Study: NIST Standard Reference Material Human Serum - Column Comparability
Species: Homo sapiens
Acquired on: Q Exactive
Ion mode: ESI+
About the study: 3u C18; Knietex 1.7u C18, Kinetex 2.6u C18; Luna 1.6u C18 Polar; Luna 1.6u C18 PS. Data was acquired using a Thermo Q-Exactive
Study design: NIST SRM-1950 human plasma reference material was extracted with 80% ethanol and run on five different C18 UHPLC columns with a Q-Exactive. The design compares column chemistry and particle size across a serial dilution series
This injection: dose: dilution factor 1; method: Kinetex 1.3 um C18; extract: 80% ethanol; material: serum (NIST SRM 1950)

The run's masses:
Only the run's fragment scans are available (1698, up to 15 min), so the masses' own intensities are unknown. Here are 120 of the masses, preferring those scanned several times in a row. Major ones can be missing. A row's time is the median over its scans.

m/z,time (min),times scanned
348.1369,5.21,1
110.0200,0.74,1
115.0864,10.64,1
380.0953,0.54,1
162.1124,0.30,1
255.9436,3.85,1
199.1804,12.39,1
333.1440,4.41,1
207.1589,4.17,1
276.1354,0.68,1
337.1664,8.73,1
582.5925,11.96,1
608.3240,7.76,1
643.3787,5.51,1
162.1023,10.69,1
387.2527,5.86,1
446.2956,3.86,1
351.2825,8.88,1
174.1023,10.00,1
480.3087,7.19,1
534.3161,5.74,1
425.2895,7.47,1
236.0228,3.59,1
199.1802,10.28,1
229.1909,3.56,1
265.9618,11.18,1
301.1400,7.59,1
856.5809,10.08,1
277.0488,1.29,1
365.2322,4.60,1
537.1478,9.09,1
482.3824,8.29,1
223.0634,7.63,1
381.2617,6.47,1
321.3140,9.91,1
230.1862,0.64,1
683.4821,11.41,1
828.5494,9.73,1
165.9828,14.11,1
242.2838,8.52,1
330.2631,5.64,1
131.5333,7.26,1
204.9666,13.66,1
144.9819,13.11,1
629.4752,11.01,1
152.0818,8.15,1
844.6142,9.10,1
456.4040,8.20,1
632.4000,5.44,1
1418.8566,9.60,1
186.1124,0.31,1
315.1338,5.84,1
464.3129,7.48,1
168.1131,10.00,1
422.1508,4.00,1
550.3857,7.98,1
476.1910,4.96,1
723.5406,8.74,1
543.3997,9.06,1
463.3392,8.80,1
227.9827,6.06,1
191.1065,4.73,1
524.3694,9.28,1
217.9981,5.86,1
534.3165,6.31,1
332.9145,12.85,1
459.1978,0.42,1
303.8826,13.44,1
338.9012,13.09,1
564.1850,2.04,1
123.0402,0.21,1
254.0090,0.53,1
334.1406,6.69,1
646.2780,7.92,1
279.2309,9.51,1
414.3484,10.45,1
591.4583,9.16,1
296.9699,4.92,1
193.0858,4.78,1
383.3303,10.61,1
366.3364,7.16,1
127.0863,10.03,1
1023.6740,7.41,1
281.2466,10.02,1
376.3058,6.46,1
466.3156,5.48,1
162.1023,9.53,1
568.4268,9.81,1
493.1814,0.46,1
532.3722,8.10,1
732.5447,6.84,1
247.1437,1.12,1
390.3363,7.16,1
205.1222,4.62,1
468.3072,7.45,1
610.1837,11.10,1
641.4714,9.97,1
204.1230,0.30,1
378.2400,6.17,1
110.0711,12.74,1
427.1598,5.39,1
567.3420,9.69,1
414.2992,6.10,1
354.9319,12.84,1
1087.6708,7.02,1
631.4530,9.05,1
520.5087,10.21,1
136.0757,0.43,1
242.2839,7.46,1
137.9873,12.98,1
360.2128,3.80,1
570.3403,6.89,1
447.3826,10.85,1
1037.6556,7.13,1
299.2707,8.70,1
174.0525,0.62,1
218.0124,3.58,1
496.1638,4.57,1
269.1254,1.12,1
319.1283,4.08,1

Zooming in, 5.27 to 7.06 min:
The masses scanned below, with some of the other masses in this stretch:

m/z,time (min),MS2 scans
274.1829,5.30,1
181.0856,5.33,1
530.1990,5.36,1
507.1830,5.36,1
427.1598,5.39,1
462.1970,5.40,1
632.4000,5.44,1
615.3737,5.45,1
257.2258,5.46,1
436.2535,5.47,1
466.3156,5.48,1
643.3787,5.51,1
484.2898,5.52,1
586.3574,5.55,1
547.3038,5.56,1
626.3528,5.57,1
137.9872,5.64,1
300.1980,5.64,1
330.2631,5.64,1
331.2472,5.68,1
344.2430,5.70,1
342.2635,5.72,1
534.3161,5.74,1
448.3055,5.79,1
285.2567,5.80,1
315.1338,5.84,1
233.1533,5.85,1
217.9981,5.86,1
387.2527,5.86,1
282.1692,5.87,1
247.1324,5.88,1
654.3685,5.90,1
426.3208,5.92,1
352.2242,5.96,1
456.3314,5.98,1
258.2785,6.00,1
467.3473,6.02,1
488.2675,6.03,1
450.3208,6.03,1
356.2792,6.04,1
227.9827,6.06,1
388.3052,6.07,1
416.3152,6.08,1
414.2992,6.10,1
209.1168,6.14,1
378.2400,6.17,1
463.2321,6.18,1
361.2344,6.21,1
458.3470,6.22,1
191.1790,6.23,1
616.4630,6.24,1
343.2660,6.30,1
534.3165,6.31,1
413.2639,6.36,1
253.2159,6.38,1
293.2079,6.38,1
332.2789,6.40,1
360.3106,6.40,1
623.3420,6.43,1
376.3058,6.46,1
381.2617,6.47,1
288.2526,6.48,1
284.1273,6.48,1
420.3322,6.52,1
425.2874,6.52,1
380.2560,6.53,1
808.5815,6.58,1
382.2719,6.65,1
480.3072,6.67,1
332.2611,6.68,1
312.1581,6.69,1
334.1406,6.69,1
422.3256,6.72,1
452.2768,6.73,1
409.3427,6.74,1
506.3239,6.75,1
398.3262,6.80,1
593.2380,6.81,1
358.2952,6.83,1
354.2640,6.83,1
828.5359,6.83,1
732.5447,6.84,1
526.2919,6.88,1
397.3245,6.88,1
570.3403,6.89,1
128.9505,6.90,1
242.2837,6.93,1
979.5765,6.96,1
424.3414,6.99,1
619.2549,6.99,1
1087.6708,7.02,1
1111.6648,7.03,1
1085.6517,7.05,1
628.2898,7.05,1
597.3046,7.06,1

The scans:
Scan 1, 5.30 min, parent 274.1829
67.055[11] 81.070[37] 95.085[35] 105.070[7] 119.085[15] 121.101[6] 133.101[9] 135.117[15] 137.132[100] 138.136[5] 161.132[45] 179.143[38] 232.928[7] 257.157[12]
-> The ion is C14H28NO2S+. Estimated probability 0.96.
Peaks: 67.055 C5H7+; 81.070 C6H9+ (loss of C8H19NO2S); 95.085 C7H11+ (loss of C7H17NO2S); 105.070 C8H9+; 119.085 C9H11+; 121.101 C9H13+; 133.101 C10H13+; 135.117 C10H15+; 137.132 C10H17+ (loss of C4H11NO2S); 161.132 C12H17+; 179.143 C12H19O+; 257.157 C14H25O2S+ (loss of NH3)

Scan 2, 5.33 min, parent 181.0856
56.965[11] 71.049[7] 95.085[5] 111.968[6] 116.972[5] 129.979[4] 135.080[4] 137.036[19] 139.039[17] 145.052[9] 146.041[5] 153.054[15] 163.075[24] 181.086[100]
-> The ion is C10H13O3+. Estimated probability 1.00.
Chance of each structure for C10H12O3 [M+H]+: 1-(2,4-Dihydroxyphenyl)-1-butanone, CCCC(=O)c1ccc(O)cc1O: 18%; something else: 82%
Peaks: 71.049 C4H7O+ (loss of C6H6O2); 95.085 C7H11+ (loss of C3H2O3); 135.080 C9H11O+ (loss of CH2O2); 139.039 C7H7O3+ (loss of C3H6); 153.054 C8H9O3+ (loss of C2H4); 163.075 C10H11O2+ (loss of H2O); 181.086 C10H13O3+ (precursor)

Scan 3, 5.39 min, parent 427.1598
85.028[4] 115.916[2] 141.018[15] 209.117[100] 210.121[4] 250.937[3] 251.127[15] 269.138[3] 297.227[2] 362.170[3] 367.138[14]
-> The ion is C20H27O10+. Estimated probability 0.98.
Peaks: 141.018 C6H5O4+; 209.117 C12H17O3+; 251.127 C14H19O4+ (loss of C6H8O6); 367.138 C18H23O8+ (loss of C2H4O2)

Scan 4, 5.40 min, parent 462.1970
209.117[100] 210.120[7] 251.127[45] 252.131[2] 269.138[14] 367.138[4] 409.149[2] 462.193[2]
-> Ion C20H32NO11+, likely [M+NH4]+ of C20H28O11; structure open. Estimated probability 0.99.
Peaks: 209.117 C12H17O3+; 251.127 C14H19O4+; 269.138 C14H21O5+ (loss of C6H11NO6); 367.138 C18H23O8+; 462.193 C20H32NO11+ (precursor)

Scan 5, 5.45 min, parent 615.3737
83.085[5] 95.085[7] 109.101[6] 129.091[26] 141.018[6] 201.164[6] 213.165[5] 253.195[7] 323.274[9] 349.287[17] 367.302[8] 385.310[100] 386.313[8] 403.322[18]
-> Ion C32H55O11+, likely [M+H]+ of C32H54O11; structure open. Estimated probability 0.87.
Peaks: 83.085 C6H11+; 95.085 C7H11+; 109.101 C8H13+; 129.091 C7H13O2+; 141.018 C6H5O4+; 201.164 C15H21+; 253.195 C19H25+; 323.274 C24H35+; 385.310 C26H41O2+; 403.322 C26H43O3+

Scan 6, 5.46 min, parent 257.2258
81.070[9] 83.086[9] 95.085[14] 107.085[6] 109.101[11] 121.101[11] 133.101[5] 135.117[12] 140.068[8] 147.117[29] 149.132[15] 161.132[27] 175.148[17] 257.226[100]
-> The ion is C19H29+. Estimated probability 1.00.
Chance of each structure: Androstane-3,17-diol, CC12CCC3C(CCC4CC(O)CCC43C)C1CCC2O as [M+H-2H2O]+: 17%; CC12CCCC1C1CC=C3CC(O)CCC3(C)C1CC2 as [M+H-H2O]+: 9%; CC12CCCC=C1CCC1C2CCC2(C)C(O)CCC12 as [M+H-H2O]+: 9%; something else: 65%
Peaks: 81.070 C6H9+ (loss of C13H20); 83.086 C6H11+ (loss of C13H18); 95.085 C7H11+ (loss of C12H18); 107.085 C8H11+ (loss of C11H18); 109.101 C8H13+ (loss of C11H16); 121.101 C9H13+ (loss of C10H16); 133.101 C10H13+ (loss of C9H16); 135.117 C10H15+ (loss of C9H14); 147.117 C11H15+ (loss of C8H14); 149.132 C11H17+ (loss of C8H12); 161.132 C12H17+ (loss of C7H12); 175.148 C13H19+ (loss of C6H10); 257.226 C19H29+ (precursor)

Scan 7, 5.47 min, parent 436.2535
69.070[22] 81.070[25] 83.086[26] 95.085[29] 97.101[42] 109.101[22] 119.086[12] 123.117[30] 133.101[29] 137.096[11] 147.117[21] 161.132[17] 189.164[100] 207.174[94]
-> Ion C20H38NO9+, likely [M+NH4]+ of C20H34O9; structure open. Estimated probability 0.93.
Peaks: 69.070 C5H9+; 81.070 C6H9+; 83.086 C6H11+; 95.085 C7H11+; 97.101 C7H13+; 109.101 C8H13+; 119.086 C9H11+; 123.117 C9H15+; 133.101 C10H13+; 137.096 C9H13O+; 147.117 C11H15+; 161.132 C12H17+; 189.164 C14H21+; 207.174 C14H23O+

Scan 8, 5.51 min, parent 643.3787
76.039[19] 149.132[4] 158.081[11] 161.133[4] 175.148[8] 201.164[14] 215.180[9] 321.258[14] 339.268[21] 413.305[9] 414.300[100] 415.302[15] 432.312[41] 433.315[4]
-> Ion C32H55N2O11+, likely [M+NH4]+ of C32H51NO11; structure open. Estimated probability 0.94.
Peaks: 76.039 C2H6NO2+; 149.132 C11H17+; 158.081 C7H12NO3+; 161.133 C12H17+; 175.148 C13H19+; 201.164 C15H21+; 215.180 C16H23+; 321.258 C24H33+; 339.268 C24H35O+; 413.305 C27H41O3+; 414.300 C26H40NO3+; 432.312 C26H42NO4+

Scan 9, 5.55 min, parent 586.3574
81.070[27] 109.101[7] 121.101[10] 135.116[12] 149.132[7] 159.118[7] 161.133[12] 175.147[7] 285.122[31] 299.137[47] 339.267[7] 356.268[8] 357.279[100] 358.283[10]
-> The ion is C30H52NO10+. Estimated probability 0.91.
Peaks: 81.070 C6H9+; 109.101 C8H13+; 121.101 C9H13+; 135.116 C10H15+; 149.132 C11H17+; 159.118 C12H15+; 161.133 C12H17+; 175.147 C13H19+; 299.137 C14H21NO6+•; 357.279 C24H37O2+

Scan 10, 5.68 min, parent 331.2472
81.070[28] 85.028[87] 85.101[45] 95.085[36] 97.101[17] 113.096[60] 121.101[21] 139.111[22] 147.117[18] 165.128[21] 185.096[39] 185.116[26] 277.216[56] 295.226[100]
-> Ion C18H35O5+, likely [M+H]+ of C18H34O5; structure open. Estimated probability 0.93.
Peaks: 81.070 C6H9+; 85.028 C4H5O2+; 85.101 C6H13+; 95.085 C7H11+; 97.101 C7H13+; 113.096 C7H13O+; 121.101 C9H13+; 139.111 C9H15O+ (loss of C9H20O4); 147.117 C11H15+; 165.128 C11H17O+; 277.216 C18H29O2+ (loss of 3 H2O); 295.226 C18H31O3+ (loss of 2 H2O)

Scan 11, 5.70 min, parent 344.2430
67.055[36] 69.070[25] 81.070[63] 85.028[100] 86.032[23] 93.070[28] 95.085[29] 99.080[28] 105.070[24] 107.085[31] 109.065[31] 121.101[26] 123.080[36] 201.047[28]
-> Level 3: CAR 11:1;O | C18H33NO5 | [M+H]+.
Peaks: 67.055 C5H7+; 69.070 C5H9+; 81.070 C6H9+; 85.028 C4H5O2+; 93.070 C7H9+; 95.085 C7H11+; 99.080 C6H11O+; 105.070 C8H9+; 107.085 C8H11+; 109.065 C7H9O+; 121.101 C9H13+; 123.080 C8H11O+

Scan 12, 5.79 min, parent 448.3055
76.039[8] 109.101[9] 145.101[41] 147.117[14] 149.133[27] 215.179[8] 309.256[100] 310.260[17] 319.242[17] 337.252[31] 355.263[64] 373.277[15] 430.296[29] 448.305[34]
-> The ion is C26H42NO5+. Estimated probability 1.00.
Peaks: 76.039 C2H6NO2+; 109.101 C8H13+; 145.101 C11H13+; 147.117 C11H15+; 149.133 C11H17+; 215.179 C16H23+; 309.256 C23H33+ (loss of C3H9NO5); 319.242 C24H31+; 337.252 C24H33O+; 355.263 C24H35O2+ (loss of C2H7NO3); 430.296 C26H40NO4+ (loss of H2O); 448.305 C26H42NO5+ (precursor)

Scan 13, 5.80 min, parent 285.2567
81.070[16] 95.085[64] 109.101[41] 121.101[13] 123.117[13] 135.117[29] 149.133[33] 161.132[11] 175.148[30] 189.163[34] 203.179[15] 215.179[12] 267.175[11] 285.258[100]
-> The ion is C21H33+. Estimated probability 1.00.
Chance of each structure: pregnanediol, CC(O)C1CCC2C3CCC4CC(O)CCC4(C)C3CCC12C as [M+H-2H2O]+: 45%; 5alpha-pregnene-3beta-ol, C=CC1CCC2C3CCC4CC(O)CCC4(C)C3CCC12C as [M+H-H2O]+: 4%; something else: 51%
Peaks: 81.070 C6H9+; 95.085 C7H11+ (loss of C14H22); 109.101 C8H13+ (loss of C13H20); 121.101 C9H13+ (loss of C12H20); 123.117 C9H15+ (loss of C12H18); 135.117 C10H15+ (loss of C11H18); 149.133 C11H17+ (loss of C10H16); 161.132 C12H17+ (loss of C9H16); 175.148 C13H19+ (loss of C8H14); 189.163 C14H21+ (loss of C7H12); 203.179 C15H23+ (loss of C6H10); 215.179 C16H23+ (loss of C5H10); 285.258 C21H33+ (precursor)

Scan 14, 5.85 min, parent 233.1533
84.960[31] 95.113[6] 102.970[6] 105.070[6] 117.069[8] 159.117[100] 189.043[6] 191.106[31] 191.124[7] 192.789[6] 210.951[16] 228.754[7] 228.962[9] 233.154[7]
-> The ion is C15H21O2+. Estimated probability 0.93.
Peaks: 105.070 C8H9+ (loss of C7H12O2); 117.069 C9H9+ (loss of C6H12O2); 159.117 C12H15+ (loss of C3H6O2); 191.106 C12H15O2+ (loss of C3H6); 233.154 C15H21O2+ (precursor)

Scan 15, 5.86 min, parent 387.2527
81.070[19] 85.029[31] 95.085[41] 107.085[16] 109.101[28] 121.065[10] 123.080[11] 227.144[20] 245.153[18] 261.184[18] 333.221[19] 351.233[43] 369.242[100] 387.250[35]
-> The ion is C24H35O4+. Estimated probability 0.97.
Peaks: 81.070 C6H9+; 85.029 C4H5O2+; 95.085 C7H11+; 107.085 C8H11+; 109.101 C8H13+; 121.065 C8H9O+; 123.080 C8H11O+; 227.144 C16H19O+ (loss of C8H16O3); 245.153 C16H21O2+ (loss of C8H14O2); 261.184 C17H25O2+ (loss of C7H10O2); 333.221 C24H29O+ (loss of 3 H2O); 351.233 C24H31O2+ (loss of 2 H2O); 369.242 C24H33O3+ (loss of H2O); 387.250 C24H35O4+ (precursor)

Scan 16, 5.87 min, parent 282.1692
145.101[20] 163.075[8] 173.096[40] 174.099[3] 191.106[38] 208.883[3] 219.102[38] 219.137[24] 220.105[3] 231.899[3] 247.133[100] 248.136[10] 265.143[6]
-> The ion is C15H24NO4+. Estimated probability 1.00.
Peaks: 145.101 C11H13+ (loss of C4H11NO4); 163.075 C10H11O2+ (loss of C5H13NO2); 173.096 C12H13O+; 191.106 C12H15O2+ (loss of C3H9NO2); 219.102 C13H15O3+; 219.137 C14H19O2+ (loss of CH5NO2); 247.133 C15H19O3+ (loss of H2O + NH3); 265.143 C15H21O4+ (loss of NH3)

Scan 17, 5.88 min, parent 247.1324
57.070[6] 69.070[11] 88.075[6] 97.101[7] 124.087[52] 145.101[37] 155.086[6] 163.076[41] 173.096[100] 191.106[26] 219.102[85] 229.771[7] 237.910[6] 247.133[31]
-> The ion is C15H19O3+. Estimated probability 0.99.
Peaks: 57.070 C4H9+ (loss of C11H10O3); 69.070 C5H9+ (loss of C10H10O3); 97.101 C7H13+ (loss of C8H6O3); 145.101 C11H13+ (loss of C4H6O3); 155.086 C12H11+ (loss of C3H8O3); 163.076 C10H11O2+ (loss of C5H8O); 173.096 C12H13O+ (loss of C3H6O2); 191.106 C12H15O2+ (loss of C3H4O); 219.102 C13H15O3+ (loss of C2H4); 247.133 C15H19O3+ (precursor)

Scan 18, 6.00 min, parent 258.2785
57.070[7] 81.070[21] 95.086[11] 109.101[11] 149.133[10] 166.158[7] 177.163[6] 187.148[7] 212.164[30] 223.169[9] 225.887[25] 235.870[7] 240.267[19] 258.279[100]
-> The ion is C16H36NO+. A better scan would help confirm this.

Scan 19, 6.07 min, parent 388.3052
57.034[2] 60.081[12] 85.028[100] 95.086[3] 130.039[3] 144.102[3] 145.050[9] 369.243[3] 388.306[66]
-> CAR 14:0;O, C21H41NO5, [M+H]+; acylcarnitine by its class-specific fragments.
Peaks: 60.081 C3H10N+; 85.028 C4H5O2+; 145.050 C6H9O4+; 388.306 C21H42NO5+ (precursor)

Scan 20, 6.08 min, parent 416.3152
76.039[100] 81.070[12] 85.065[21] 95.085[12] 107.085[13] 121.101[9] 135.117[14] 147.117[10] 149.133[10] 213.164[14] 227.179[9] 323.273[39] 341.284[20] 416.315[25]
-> The ion is C26H42NO3+. Estimated probability 1.00.
Peaks: 76.039 C2H6NO2+; 81.070 C6H9+; 85.065 C5H9O+; 95.085 C7H11+; 107.085 C8H11+; 121.101 C9H13+; 135.117 C10H15+; 147.117 C11H15+; 149.133 C11H17+; 213.164 C16H21+; 227.179 C17H23+ (loss of C9H19NO3); 323.273 C24H35+ (loss of C2H7NO3); 341.284 C24H37O+ (loss of C2H5NO2); 416.315 C26H42NO3+ (precursor)

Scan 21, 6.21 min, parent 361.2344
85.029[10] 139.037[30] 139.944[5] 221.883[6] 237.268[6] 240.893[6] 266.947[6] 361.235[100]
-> Tentative composition C20H34NaO4+. Estimated probability 0.84.
Peaks: 85.029 C4H5O2+; 139.037 C5H8NaO3+; 361.235 C20H34NaO4+ (precursor)

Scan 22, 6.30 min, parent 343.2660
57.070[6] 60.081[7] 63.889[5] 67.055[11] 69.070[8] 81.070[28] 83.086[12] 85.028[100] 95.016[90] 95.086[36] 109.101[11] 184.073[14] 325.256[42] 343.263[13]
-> Tentative composition C20H39O2S+. Estimated probability 0.62.
Chance of each structure for C20H38O2S [M+H]+: CCCCCC=CCC=CCCCCCCCCS(=O)CCO (in silico): 16%; something else: 84%
Peaks: 57.070 C4H9+; 67.055 C5H7+; 69.070 C5H9+; 81.070 C6H9+; 83.086 C6H11+; 85.028 C4H5O2+; 95.016 C2H7O2S+; 95.086 C7H11+; 109.101 C8H13+; 325.256 C20H37OS+ (loss of H2O); 343.263 C20H39O2S+ (precursor)

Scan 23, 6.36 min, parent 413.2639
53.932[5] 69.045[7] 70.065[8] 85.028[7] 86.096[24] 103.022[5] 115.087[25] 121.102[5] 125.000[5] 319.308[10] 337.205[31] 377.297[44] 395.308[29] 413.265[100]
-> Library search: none. No confident formula. By mass alone: 121.102 C9H13+, 115.087 C5H11N2O+, 86.096 C5H12N+, 85.028 C4H5O2+, 70.065 C4H8N+, 69.045 C3H5N2+.

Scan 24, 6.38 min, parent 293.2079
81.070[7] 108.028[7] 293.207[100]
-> Tentative composition C16H30NaO3+. Another ion of the same compound would help confirm this. Estimated probability 0.72.
Peaks: 81.070 C6H9+; 293.207 C16H30NaO3+ (precursor)

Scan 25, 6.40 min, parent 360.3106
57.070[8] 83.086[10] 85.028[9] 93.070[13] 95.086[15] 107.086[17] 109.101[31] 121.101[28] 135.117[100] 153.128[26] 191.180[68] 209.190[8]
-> Tentative composition C20H42NO4+. Estimated probability 0.58.
Peaks: 57.070 C4H9+; 83.086 C6H11+; 85.028 C4H5O2+; 93.070 C7H9+; 95.086 C7H11+; 107.086 C8H11+; 109.101 C8H13+; 121.101 C9H13+; 135.117 C10H15+; 153.128 C10H17O+; 191.180 C14H23+

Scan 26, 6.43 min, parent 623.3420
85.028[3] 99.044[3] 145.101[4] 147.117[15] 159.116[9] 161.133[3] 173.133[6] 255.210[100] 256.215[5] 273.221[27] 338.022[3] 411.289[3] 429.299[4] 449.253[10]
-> Ion C33H51O11+, likely [M+H]+ of C33H50O11; structure open. Estimated probability 0.94.
Chance of each structure for C33H50O11 [M+H]+: CC1C2C(CC3C4CCC5CC(OC6OC(C(=O)O)C(O)C(O)C6O)CCC5(C)C4CCC32C)OC12CCC(C(=O)O)CO2 (in silico): 14%; something else: 86%
Peaks: 145.101 C11H13+; 147.117 C11H15+; 159.116 C12H15+; 173.133 C13H17+; 255.210 C19H27+; 273.221 C19H29O+; 449.253 C25H37O7+ (loss of C8H14O4)

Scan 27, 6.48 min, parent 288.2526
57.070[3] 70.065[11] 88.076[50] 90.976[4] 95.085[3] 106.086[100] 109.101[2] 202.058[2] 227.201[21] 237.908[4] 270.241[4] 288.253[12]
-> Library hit: Lauryl diethanolamide; C16H33NO3; [M+H]+; C(O)CN(CCO)C(=O)CCCCCCCCCCC. Chain isomers are possible.
Peaks: 57.070 C4H9+; 70.065 C4H8N+; 88.076 C4H10NO+; 95.085 C7H11+; 106.086 C4H12NO2+ (loss of C12H22O); 109.101 C8H13+; 227.201 C14H27O2+ (loss of C2H7NO); 270.241 C16H32NO2+ (loss of H2O); 288.253 C16H34NO3+ (precursor)

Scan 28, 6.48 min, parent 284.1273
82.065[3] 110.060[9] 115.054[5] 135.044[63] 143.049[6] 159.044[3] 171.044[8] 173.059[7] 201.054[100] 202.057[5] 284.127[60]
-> Level 3: related to the [M+H]+ ion of Piperine, O=C(C=CC=Cc1ccc2c(c1)OCO2)N1CCCCC1, with -H2 (-2.0157 Da). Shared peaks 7, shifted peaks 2. Ion C17H18NO3+, neutral C17H17NO3. Likely change: two fewer hydrogens (one more ring or double bond). The scaffold is a hypothesis.
Peaks: 82.065 C5H8N+; 110.060 C6H8NO+ (loss of C11H10O2); 115.054 C9H7+ (loss of C8H11NO3); 135.044 C8H7O2+ (loss of C9H11NO); 143.049 C10H7O+ (loss of C7H11NO2); 159.044 C10H7O2+ (loss of C7H11NO); 171.044 C11H7O2+ (loss of C6H11NO); 173.059 C11H9O2+ (loss of C6H9NO); 201.054 C12H9O3+ (loss of C5H9N); 284.127 C17H18NO3+ (precursor)

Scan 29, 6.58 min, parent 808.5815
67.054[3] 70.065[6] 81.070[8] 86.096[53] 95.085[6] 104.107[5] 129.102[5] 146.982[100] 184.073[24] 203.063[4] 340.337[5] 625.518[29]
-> Ion C44H84NNaO8P+, likely [M+Na]+ of C44H84NO8P; structure open. Estimated probability 0.84.
Peaks: 70.065 C4H8N+; 81.070 C6H9+; 86.096 C5H12N+; 95.085 C7H11+; 104.107 C5H14NO+; 146.982 C2H5NaO4P+

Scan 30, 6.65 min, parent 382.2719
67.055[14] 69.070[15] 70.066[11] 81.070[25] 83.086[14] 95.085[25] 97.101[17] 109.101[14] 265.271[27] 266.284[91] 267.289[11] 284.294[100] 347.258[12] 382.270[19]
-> [M+H]+ of SPBP 18:0;O2, C18H40NO5P. Estimated probability 0.91.
Peaks: 67.055 C5H7+; 69.070 C5H9+; 70.066 C4H8N+; 81.070 C6H9+; 83.086 C6H11+; 95.085 C7H11+; 97.101 C7H13+; 109.101 C8H13+; 284.294 C18H38NO+ (loss of H3PO4); 382.270 C18H41NO5P+ (precursor)

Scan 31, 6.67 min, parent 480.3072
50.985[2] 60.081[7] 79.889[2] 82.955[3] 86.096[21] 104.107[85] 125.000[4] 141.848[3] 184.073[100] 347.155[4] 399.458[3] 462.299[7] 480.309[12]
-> Level 3: LPC 15:1 | C23H46NO7P | [M+H]+.
Peaks: 60.081 C3H10N+; 86.096 C5H12N+; 104.107 C5H14NO+; 125.000 C2H6O4P+; 184.073 C5H15NO4P+; 462.299 C23H45NO6P+ (loss of H2O); 480.309 C23H47NO7P+ (precursor)

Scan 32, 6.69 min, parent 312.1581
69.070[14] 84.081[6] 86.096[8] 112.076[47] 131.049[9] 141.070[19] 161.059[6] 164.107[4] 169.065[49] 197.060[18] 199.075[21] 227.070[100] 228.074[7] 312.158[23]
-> Likely Piperettine, O=C(C=CC=CC=Cc1ccc2c(c1)OCO2)N1CCCCC1 (C19H21NO3, [M+H]+). Estimated probability 0.72.
Chance of each structure for C19H21NO3 [M+H]+: Piperettine, O=C(C=CC=CC=Cc1ccc2c(c1)OCO2)N1CCCCC1: 72%; something else: 28%
Peaks: 69.070 C5H9+; 84.081 C5H10N+ tetrahydropyridinium (piperidine type); 86.096 C5H12N+ (piece *N1CCCCC1); 112.076 C6H10NO+ (piece *C(=O)N1CCCCC1); 131.049 C9H7O+ (loss of C10H15NO2); 141.070 C11H9+ (loss of C8H13NO3); 161.059 C10H9O2+ (loss of C9H13NO); 169.065 C12H9O+ (loss of C7H13NO2); 197.060 C13H9O2+ (loss of C6H13NO); 199.075 C13H11O2+ (piece *C=CC=CC=Cc1ccc2c(c1)OCO2); 227.070 C14H11O3+ (piece *C(=O)C=CC=CC=Cc1ccc2c(c1)OCO2); 312.158 C19H22NO3+ (precursor)

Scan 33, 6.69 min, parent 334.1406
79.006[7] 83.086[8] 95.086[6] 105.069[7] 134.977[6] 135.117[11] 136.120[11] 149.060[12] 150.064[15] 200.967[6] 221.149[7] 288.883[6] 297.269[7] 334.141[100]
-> Comes out with scan 32, and together they fit one molecule, C19H21NO3, as [M+H]+ there and [M+Na]+ here. The ion is then C19H21NNaO3+.

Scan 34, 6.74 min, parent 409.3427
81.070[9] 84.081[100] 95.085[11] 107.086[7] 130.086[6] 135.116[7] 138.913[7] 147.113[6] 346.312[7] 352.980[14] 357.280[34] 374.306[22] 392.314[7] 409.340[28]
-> Likely the lipid FA 18:2 amide of lysine (C24H44N2O3, [M+H]+). Estimated probability 0.78.
Peaks: 81.070 C6H9+; 84.081 C5H10N+; 95.085 C7H11+; 107.086 C8H11+; 130.086 C6H12NO2+; 135.116 C10H15+; 147.113 C6H15N2O2+; 346.312 C23H40NO+ (loss of CH5NO2); 374.306 C24H40NO2+ (loss of H2O + NH3); 392.314 C24H42NO3+ (loss of NH3); 409.340 C24H45N2O3+ (precursor)

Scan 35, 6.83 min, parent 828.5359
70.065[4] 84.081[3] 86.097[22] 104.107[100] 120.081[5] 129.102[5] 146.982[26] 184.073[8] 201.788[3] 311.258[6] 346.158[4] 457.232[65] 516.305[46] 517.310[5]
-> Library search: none. No confident formula. By mass alone: 120.081 C8H10N+, 104.107 C5H14NO+, 86.097 C5H12N+.

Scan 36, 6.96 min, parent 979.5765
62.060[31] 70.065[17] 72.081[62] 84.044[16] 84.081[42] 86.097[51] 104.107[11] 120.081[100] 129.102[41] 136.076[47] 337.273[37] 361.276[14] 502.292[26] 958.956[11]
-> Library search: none. No confident formula. By mass alone: 136.076 C8H10NO+, 129.102 C6H13N2O+, 120.081 C8H10N+, 104.107 C5H14NO+, 86.097 C5H12N+, 84.081 C5H10N+, 84.044 C4H6NO+, 72.081 C4H10N+, 70.065 C4H8N+, 62.060 C2H8NO+.

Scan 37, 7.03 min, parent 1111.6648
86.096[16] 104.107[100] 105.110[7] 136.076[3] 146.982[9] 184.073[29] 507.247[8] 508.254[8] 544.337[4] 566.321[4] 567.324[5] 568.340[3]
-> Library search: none. No confident formula. By mass alone: 104.107 C5H14NO+, 86.096 C5H12N+.

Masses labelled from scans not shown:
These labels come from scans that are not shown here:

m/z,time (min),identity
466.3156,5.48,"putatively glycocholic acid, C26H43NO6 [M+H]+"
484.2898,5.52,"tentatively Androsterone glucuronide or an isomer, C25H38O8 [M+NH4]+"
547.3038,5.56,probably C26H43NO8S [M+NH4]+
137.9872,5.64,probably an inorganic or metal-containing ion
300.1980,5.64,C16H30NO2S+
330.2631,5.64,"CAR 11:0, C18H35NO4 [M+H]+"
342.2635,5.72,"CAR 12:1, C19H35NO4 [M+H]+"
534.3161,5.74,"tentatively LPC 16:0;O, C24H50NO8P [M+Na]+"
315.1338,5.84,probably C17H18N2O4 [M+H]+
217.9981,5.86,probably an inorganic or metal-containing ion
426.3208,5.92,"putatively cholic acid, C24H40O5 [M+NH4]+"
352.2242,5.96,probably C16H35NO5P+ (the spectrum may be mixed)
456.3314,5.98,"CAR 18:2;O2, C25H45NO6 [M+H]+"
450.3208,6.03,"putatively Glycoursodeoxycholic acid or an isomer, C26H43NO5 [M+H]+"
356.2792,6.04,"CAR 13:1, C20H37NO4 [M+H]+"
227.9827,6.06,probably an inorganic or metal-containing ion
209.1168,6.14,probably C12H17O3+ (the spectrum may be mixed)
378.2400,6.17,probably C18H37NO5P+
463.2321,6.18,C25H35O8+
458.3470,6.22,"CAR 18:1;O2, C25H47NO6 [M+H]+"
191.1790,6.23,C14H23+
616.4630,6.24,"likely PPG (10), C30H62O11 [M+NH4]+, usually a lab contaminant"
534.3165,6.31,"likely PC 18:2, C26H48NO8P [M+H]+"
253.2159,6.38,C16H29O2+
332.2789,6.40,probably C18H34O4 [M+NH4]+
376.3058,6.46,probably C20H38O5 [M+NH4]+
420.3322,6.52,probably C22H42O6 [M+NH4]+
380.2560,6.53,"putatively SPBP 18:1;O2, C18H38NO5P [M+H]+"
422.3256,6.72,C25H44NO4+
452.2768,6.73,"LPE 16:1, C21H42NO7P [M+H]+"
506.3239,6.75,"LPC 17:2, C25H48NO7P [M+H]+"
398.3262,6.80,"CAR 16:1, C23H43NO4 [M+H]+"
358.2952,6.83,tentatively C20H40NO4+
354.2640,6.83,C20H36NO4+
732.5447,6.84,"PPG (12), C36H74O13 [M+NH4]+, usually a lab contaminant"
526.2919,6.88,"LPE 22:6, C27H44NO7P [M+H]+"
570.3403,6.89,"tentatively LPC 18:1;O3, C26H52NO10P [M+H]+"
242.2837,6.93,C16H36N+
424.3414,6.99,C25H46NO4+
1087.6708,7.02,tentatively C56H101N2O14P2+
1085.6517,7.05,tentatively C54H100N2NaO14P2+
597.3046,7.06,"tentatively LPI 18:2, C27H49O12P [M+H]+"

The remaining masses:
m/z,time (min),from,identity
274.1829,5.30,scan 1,C14H28NO2S+
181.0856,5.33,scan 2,C10H13O3+
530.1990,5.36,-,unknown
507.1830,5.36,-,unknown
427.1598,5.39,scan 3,C20H27O10+
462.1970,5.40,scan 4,probably C20H28O11 [M+NH4]+
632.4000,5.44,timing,probably [M+NH4]+ of the molecule that gives 615.3737 (C32H54O11)
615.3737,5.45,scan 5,probably C32H54O11 [M+H]+
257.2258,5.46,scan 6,C19H29+
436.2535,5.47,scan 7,probably C20H34O9 [M+NH4]+
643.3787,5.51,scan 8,probably C32H51NO11 [M+NH4]+
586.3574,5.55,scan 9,C30H52NO10+
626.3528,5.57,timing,probably [M+H]+ of the molecule that gives 643.3787 (C32H51NO11)
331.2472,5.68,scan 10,probably C18H34O5 [M+H]+
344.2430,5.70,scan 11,"CAR 11:1;O, C18H33NO5 [M+H]+"
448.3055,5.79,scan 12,C26H42NO5+
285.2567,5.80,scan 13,C21H33+
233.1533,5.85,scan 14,C15H21O2+
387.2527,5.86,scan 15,C24H35O4+
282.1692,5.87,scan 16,C15H24NO4+
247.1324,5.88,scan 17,C15H19O3+
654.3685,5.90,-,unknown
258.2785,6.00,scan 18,probably C16H36NO+
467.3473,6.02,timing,probably [M+NH4]+ of the molecule that gives 450.3208 (putatively Glycoursodeoxycholic acid or an isomer)
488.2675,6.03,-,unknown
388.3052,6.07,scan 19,"CAR 14:0;O, C21H41NO5 [M+H]+"
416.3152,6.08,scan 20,C26H42NO3+
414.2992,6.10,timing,probably [M+H-2H2O]+ of the molecule that gives 450.3208 (putatively Glycoursodeoxycholic acid or an isomer)
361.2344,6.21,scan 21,tentatively C20H34NaO4+
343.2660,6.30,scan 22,tentatively C20H39O2S+
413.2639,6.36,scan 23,unknown
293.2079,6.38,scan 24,tentatively C16H30NaO3+
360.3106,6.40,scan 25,tentatively C20H42NO4+
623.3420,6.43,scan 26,probably C33H50O11 [M+H]+
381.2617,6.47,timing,probably [M+Na]+ of the molecule that gives 376.3058 (C20H38O5)
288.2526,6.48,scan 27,"putatively Lauryl diethanolamide or an isomer, C16H33NO3 [M+H]+, usually a lab contaminant"
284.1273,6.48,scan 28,probably C17H17NO3 [M+H]+
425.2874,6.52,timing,probably [M+Na]+ of the molecule that gives 420.3322 (C22H42O6)
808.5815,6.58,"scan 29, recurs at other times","probably C44H84NO8P [M+Na]+ (perhaps background, or a peak's tail)"
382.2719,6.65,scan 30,"SPBP 18:0;O2, C18H40NO5P [M+H]+"
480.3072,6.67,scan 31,"LPC 15:1, C23H46NO7P [M+H]+"
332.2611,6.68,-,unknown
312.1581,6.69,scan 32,"likely Piperettine, C19H21NO3 [M+H]+"
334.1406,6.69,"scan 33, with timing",probably [M+Na]+ of the molecule that gives 312.1581 (likely Piperettine)
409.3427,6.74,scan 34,"likely FA 18:2 amide of lysine, C24H44N2O3 [M+H]+"
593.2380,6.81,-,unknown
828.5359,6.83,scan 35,unknown
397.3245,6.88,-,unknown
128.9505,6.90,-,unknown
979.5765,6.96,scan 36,unknown
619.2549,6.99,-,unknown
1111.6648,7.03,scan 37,unknown
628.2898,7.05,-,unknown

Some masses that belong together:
- At 5.45 min, 2 masses probably come from one molecule, C32H54O11: 615.3737 [M+H]+ and 632.4000 [M+NH4]+.
- At 5.51 min, 2 masses probably come from one molecule, C32H51NO11: 643.3787 [M+NH4]+ and 626.3528 [M+H]+.
- At 6.03 min, 3 masses probably come from one molecule, putatively Glycoursodeoxycholic acid or an isomer (C26H43NO5): 450.3208 [M+H]+, 467.3473 [M+NH4]+ and 414.2992 [M+H-2H2O]+.
- At 6.46 min, 2 masses probably come from one molecule, C20H38O5: 376.3058 [M+NH4]+ and 381.2617 [M+Na]+.
- At 6.52 min, 2 masses probably come from one molecule, C22H42O6: 420.3322 [M+NH4]+ and 425.2874 [M+Na]+.
- At 6.69 min, 2 masses probably come from one molecule, likely Piperettine (C19H21NO3): 312.1581 [M+H]+ and 334.1406 [M+Na]+.